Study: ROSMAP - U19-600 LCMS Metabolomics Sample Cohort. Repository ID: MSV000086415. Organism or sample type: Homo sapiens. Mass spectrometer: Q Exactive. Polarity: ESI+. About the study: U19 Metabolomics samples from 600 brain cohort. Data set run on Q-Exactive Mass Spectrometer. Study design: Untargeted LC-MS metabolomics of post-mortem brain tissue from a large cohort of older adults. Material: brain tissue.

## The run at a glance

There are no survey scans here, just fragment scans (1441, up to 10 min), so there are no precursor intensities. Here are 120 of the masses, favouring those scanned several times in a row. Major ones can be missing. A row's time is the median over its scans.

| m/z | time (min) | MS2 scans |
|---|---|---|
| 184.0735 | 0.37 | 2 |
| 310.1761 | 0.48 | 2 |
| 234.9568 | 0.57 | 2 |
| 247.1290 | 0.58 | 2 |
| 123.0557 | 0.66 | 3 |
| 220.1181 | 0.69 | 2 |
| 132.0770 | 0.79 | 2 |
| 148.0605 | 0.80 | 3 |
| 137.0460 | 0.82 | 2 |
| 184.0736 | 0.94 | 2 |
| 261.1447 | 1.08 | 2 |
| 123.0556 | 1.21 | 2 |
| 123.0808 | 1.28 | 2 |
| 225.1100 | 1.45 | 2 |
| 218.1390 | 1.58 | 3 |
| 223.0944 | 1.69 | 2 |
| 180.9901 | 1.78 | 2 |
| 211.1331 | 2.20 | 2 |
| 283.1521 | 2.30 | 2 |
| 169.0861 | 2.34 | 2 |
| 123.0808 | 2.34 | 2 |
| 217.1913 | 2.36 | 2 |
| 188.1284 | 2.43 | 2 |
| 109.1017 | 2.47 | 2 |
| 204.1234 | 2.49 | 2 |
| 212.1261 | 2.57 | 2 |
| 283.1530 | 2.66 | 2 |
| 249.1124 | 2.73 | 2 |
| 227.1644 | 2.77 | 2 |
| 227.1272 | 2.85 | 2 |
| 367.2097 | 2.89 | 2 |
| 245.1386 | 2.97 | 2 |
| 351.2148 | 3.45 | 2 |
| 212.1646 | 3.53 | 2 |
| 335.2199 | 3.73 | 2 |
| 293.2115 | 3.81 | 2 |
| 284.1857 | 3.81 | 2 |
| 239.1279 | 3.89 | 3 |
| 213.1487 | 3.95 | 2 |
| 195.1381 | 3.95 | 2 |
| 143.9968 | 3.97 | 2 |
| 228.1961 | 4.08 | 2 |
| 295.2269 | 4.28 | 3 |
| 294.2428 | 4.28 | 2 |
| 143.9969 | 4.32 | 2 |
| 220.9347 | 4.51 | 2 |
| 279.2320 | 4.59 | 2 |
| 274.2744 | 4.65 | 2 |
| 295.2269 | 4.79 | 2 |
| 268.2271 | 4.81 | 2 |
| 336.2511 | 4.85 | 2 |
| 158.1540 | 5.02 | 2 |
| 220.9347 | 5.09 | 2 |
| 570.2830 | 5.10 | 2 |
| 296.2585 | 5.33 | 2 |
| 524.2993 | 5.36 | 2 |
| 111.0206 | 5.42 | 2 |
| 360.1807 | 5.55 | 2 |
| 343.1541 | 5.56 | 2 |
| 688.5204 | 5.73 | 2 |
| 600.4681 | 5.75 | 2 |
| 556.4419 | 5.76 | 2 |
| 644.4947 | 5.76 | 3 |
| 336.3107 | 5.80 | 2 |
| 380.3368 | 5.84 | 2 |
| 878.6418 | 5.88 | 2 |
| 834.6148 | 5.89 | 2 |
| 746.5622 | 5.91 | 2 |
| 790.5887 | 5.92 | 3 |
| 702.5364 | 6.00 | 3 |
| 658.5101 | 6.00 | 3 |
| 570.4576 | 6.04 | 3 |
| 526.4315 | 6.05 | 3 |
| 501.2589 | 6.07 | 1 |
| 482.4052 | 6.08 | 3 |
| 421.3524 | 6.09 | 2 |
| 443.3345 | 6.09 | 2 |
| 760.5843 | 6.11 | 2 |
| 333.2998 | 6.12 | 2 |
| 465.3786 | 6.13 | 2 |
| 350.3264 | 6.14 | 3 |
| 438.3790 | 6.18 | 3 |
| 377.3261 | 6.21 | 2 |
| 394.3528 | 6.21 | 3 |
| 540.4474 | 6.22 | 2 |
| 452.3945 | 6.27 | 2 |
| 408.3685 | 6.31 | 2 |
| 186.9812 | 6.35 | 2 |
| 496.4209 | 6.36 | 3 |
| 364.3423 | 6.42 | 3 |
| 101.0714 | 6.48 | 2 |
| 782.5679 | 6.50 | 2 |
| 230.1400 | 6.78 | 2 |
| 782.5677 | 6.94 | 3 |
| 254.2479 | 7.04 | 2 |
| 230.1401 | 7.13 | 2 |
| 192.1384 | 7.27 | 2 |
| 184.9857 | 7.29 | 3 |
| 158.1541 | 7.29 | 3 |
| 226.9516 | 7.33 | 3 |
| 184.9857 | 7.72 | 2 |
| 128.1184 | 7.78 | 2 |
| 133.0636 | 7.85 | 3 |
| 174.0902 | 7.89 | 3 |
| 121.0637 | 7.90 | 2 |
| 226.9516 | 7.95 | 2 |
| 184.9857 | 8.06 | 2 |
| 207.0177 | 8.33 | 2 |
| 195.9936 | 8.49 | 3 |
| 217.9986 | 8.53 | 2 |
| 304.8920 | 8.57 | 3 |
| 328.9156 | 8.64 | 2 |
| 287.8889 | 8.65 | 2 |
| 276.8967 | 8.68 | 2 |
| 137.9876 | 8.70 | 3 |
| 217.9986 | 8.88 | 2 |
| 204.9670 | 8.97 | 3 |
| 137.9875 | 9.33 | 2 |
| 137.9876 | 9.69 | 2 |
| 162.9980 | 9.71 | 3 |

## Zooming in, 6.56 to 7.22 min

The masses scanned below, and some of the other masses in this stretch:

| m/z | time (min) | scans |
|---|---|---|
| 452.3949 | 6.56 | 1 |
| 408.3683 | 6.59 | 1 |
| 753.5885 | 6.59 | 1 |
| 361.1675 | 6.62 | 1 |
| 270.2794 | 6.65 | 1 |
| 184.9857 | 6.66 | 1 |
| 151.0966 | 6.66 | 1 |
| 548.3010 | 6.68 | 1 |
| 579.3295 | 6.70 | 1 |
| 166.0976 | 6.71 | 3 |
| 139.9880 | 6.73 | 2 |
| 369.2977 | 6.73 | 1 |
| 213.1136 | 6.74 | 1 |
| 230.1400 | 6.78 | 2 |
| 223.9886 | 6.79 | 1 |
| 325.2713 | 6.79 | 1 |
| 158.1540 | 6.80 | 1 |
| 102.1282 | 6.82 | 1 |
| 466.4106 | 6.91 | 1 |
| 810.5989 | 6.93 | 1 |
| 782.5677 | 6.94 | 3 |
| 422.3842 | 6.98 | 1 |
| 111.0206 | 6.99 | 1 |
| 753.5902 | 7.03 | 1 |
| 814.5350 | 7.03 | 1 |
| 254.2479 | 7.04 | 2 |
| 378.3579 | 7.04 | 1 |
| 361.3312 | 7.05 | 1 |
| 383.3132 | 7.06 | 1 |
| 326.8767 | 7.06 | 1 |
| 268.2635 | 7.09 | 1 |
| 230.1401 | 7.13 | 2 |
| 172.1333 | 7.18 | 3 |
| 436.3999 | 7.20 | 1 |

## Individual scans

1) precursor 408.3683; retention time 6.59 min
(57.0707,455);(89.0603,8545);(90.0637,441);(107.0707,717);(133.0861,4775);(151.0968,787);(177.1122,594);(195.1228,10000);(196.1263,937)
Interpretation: Fragment formulas: 195.1228 C8H19O5+, 151.0968 C6H15O4+, 107.0707 C4H11O3+. Tentatively 2-[2-[2-(2-tetradecoxyethoxy)ethoxy]ethoxy]ethanol, CCCCCCCCCCCCCCOCCOCCOCCOCCO or a related isomer (C22H46O5, [M+NH4]+). Likely class: Organooxygen compounds.

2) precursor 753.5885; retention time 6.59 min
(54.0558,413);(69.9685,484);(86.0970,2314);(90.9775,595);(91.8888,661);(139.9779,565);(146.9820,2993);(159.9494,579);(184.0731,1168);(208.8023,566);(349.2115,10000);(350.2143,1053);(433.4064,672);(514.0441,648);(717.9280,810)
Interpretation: Fragments: 146.9820 C2H5NaO4P+, 86.0970 C5H12N+. Tentative composition C41H83N2NaO6P+.

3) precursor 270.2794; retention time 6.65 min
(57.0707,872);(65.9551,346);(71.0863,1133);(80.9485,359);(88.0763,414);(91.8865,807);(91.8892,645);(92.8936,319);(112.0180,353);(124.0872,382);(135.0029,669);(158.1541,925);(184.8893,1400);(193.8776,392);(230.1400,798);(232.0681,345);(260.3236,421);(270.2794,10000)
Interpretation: Fragments: 158.1541 C9H20NO+, 88.0763 C4H10NO+, 71.0863 C5H11+, 57.0707 C4H9+. Tentative composition C17H36NO+.

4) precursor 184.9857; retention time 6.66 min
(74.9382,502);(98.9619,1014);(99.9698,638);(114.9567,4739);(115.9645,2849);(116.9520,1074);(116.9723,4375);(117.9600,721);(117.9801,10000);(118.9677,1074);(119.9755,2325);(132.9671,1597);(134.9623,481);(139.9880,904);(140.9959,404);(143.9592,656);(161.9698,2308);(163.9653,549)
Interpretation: Reads as inorganic or metal-containing ion.

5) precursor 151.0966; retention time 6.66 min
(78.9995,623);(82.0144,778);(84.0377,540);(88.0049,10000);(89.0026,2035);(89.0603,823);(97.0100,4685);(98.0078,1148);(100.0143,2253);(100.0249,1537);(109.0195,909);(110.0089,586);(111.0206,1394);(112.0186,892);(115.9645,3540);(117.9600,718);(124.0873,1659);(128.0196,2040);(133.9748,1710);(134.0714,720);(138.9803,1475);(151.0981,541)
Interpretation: Tentative composition C6H15O4+. Some main peaks are unassigned, so the spectrum may be mixed.

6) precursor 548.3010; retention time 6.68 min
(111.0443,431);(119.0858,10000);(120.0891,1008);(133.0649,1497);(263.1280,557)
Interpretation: Fragments with one fitting formula: 133.0649 C9H9O+, 119.0858 C9H11+.

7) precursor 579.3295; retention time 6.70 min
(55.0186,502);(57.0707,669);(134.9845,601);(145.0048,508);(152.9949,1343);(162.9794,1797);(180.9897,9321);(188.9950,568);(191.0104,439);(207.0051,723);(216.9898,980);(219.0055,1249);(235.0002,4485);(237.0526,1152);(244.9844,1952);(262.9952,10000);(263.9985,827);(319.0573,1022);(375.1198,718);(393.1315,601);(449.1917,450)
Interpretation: Peaks explained: 262.9952 C8H8O8P+, 244.9844 C8H6O7P+, 235.0002 C7H8O7P+, 180.9897 C4H6O6P+. Likely formula C28H51O10P ([M+H]+, ion C28H52O10P+).
Candidates for C28H51O10P [M+H]+, with the chance of each:
  CCCCOC(=O)CC(C(=O)OCCCC)P(=O)(OCCCC)C(CC(=O)OCCCC)C(=O)OCCCC (in silico), p=0.18
  not listed, p=0.82

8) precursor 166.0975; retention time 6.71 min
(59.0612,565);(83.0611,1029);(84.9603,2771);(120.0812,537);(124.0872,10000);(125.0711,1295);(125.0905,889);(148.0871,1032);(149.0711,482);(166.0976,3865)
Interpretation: Neutral losses: H2O to 148.0871, C2H2O to 124.0872. Assigned ions: 148.0871 C8H10N3+, 125.0711 C6H9N2O+, 124.0872 C6H10N3+, 83.0611 C4H7N2+. Likely formula C8H11N3O ([M+H]+, ion C8H12N3O+).
Candidates for C8H11N3O [M+H]+, with the chance of each:
  N-(2,4-diaminophenyl)acetamide, CC(=O)Nc1ccc(N)cc1N, p=0.08
  CC(=O)Nc1cnc(C)nc1C (in silico), p=0.05
  N-(2,5-dimethylpyrimidin-4-yl)acetamide, CC(=O)Nc1nc(C)ncc1C (in silico), p=0.03
  not listed, p=0.84

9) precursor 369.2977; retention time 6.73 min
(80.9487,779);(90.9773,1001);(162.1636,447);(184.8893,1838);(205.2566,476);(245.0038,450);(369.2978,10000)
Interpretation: Tentative composition C20H42NaO4+. This ion alone may not settle the call.

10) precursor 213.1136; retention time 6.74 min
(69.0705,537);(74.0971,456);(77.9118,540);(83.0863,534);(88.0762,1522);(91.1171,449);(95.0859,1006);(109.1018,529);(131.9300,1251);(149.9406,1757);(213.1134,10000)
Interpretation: Tentative composition C12H13N4+. This ion alone may not settle the call.

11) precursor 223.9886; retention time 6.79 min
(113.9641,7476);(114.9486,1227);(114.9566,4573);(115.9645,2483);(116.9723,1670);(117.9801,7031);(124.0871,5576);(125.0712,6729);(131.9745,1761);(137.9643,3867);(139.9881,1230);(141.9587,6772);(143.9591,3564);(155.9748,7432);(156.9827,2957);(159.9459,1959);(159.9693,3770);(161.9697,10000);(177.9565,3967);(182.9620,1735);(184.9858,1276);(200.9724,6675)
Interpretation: Reads as inorganic or metal-containing ion.

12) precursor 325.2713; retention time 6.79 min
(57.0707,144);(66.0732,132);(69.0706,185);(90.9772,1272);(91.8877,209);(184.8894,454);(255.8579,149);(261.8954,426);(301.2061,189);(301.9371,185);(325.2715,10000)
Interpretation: Tentative composition C18H38NaO3+. This ion alone may not settle the call.

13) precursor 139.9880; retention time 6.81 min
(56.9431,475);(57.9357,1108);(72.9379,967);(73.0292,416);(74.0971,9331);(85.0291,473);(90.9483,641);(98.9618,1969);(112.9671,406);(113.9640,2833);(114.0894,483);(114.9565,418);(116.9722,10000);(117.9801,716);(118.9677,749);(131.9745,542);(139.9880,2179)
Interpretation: Reads as inorganic or metal-containing ion. A better scan would help confirm this.

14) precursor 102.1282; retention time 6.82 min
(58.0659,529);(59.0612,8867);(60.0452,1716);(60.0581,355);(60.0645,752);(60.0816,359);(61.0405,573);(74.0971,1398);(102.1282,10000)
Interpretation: Neutral losses: C2H4 to 74.0971. Assigned product ions: 74.0971 C4H12N+, 58.0659 C3H8N+. The ion is C6H16N+.

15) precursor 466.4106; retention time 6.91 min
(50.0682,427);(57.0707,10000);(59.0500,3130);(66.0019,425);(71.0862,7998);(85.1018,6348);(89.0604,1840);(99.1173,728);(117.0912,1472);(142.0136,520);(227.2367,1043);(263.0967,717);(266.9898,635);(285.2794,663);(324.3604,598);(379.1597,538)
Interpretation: Likely formula C25H52O6 ([M+NH4]+, ion C25H56NO6+).
Candidates for C25H52O6 [M+NH4]+, with the chance of each:
  CCCCCCCCCCOC(C)COC(C)COC(C)COC(C)COC(C)CO, p=0.17
  CCCCCCCCCCOCC(C)OCC(C)OCC(C)OCC(C)OCC(C)O (in silico), p=0.16
  not listed, p=0.67

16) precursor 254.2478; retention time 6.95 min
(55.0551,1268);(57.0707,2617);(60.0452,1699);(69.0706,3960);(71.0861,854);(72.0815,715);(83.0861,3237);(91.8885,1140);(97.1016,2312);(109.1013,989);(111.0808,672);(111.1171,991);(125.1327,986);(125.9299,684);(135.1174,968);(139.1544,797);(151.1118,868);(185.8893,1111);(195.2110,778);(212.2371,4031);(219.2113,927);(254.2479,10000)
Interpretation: Neutral losses: H2O + NH3 to 219.2113, C2H2O to 212.2371. Fragments: 212.2371 C14H30N+, 69.0706 C5H9+. Likely formula C16H31NO ([M+H]+, ion C16H32NO+).

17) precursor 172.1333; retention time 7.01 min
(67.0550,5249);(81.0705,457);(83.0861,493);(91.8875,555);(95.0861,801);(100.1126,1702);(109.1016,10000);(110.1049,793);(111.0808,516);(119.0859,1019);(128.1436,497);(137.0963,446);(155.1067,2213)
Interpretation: Neutral losses: NH3 to 155.1067. Fragment formulas: 155.1067 C9H15O2+, 109.1016 C8H13+, 67.0550 C5H7+. Likely formula C9H14O2 ([M+NH4]+, ion C9H18NO2+).

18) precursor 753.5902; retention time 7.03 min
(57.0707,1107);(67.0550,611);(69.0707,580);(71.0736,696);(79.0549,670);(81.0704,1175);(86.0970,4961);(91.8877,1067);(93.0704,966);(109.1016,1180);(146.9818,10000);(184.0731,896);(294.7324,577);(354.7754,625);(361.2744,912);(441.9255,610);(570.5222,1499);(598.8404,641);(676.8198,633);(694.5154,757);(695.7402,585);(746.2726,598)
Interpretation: A weak lead: SM 36:1;O2, C41H83N2O6P, [M+Na]+.

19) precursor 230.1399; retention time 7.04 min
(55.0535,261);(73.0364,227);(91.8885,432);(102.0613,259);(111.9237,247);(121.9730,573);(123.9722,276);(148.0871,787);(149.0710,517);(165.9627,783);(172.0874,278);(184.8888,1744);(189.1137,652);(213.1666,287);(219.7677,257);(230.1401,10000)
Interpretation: The ion is C12H16N5+. A better scan would help confirm this.

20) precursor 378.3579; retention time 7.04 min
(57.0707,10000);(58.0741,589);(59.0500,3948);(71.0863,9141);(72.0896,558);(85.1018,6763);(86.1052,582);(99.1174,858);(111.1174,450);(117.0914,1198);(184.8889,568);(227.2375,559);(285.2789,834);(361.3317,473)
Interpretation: Assigned product ions: 85.1018 C6H13+, 71.0863 C5H11+, 59.0500 C3H7O+, 57.0707 C4H9+. Tentatively 1-[1-(1-dodecoxypropan-2-yloxy)propan-2-yloxy]propan-2-ol, CCCCCCCCCCCCOCC(C)OCC(C)OCC(C)O or a related isomer (C21H44O4, [M+NH4]+).

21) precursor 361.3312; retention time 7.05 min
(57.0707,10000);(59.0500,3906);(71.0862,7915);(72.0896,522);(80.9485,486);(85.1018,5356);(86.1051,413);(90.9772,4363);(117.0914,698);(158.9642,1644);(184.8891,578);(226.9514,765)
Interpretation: Appears at about the same time as scan 20, and together they fit one molecule, C21H44O4, as [M+NH4]+ there and [M+H]+ here. Peaks explained: 117.0914 C6H13O2+, 85.1018 C6H13+, 71.0862 C5H11+, 59.0500 C3H7O+, 57.0707 C4H9+. Tentatively 1-[1-(1-dodecoxypropan-2-yloxy)propan-2-yloxy]propan-2-ol, CCCCCCCCCCCCOCC(C)OCC(C)OCC(C)O or a related isomer (C21H44O4, [M+H]+). Likely class: Organooxygen compounds.

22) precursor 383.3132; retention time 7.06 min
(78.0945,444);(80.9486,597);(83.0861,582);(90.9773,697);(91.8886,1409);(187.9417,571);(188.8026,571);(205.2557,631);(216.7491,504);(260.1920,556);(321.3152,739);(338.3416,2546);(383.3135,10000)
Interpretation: Comes out with scan 20, and together they fit one molecule, C21H44O4, as [M+NH4]+ there and [M+Na]+ here. That would make the ion C21H44NaO4+.

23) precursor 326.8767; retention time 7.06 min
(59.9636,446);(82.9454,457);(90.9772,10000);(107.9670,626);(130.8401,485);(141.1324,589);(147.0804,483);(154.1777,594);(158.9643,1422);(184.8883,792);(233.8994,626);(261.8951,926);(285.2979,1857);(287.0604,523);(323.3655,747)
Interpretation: Likely salt cluster ion: C2H6O6Cl2Na4K+.

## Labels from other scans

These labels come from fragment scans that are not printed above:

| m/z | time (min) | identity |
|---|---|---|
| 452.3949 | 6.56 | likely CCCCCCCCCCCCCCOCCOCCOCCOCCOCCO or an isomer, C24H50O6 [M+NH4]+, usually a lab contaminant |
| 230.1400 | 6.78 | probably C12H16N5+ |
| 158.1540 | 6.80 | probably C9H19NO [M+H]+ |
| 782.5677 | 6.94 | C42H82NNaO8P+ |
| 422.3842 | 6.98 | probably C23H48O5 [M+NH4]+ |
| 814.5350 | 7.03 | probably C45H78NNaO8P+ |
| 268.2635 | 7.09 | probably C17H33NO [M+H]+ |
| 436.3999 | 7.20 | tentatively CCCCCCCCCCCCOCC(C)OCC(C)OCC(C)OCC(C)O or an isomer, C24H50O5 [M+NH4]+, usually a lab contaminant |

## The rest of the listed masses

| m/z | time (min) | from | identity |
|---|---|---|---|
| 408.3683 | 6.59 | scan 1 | tentatively 2-[2-[2-(2-tetradecoxyethoxy)ethoxy]ethoxy]ethanol or an isomer, C22H46O5 [M+NH4]+, usually a lab contaminant |
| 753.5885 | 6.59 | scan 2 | tentatively C41H83N2NaO6P+ |
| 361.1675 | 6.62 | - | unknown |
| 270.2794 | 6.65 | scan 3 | tentatively C17H36NO+ |
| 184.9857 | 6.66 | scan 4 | probably an inorganic or metal-containing ion |
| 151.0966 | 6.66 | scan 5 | tentatively C6H15O4+ (the spectrum may be mixed) |
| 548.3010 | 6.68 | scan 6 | unknown |
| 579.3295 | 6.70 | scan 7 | probably C28H51O10P [M+H]+ |
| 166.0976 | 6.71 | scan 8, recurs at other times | probably C8H11N3O [M+H]+ (perhaps background, or a peak's tail) |
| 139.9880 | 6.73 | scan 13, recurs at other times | probably an inorganic or metal-containing ion (perhaps background, or a peak's tail) |
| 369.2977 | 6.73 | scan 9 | tentatively C20H42NaO4+ |
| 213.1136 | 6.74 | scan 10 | tentatively C12H13N4+ |
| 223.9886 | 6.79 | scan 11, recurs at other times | probably an inorganic or metal-containing ion (perhaps background, or a peak's tail) |
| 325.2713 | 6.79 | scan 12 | tentatively C18H38NaO3+ |
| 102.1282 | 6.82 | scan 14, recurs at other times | probably C6H16N+ (perhaps background, or a peak's tail) |
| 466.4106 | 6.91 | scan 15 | probably C25H52O6 [M+NH4]+ |
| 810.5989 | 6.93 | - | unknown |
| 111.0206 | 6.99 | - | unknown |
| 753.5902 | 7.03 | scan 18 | tentatively SM 36:1;O2, C41H83N2O6P [M+Na]+ |
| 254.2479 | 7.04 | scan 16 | probably C16H31NO [M+H]+ |
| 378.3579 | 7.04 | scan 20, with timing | probably [M+NH4]+ of the molecule that gives 361.3312 (C21H44O4), usually a lab contaminant |
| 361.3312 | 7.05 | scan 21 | tentatively 1-[1-(1-dodecoxypropan-2-yloxy)propan-2-yloxy]propan-2-ol or an isomer, C21H44O4 [M+H]+, usually a lab contaminant |
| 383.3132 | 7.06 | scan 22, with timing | probably [M+Na]+ of the molecule that gives 361.3312 (C21H44O4), usually a lab contaminant |
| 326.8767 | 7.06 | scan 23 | probably a salt cluster ion |
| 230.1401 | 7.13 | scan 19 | probably C12H16N5+ |
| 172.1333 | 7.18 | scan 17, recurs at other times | probably C9H14O2 [M+NH4]+ (perhaps background, or a peak's tail) |

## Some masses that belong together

- At 7.05 min, 3 masses probably come from one molecule, tentatively 1-[1-(1-dodecoxypropan-2-yloxy)propan-2-yloxy]propan-2-ol or an isomer (C21H44O4), usually a lab contaminant: 361.3312 [M+H]+, 383.3132 [M+Na]+ and 378.3579 [M+NH4]+.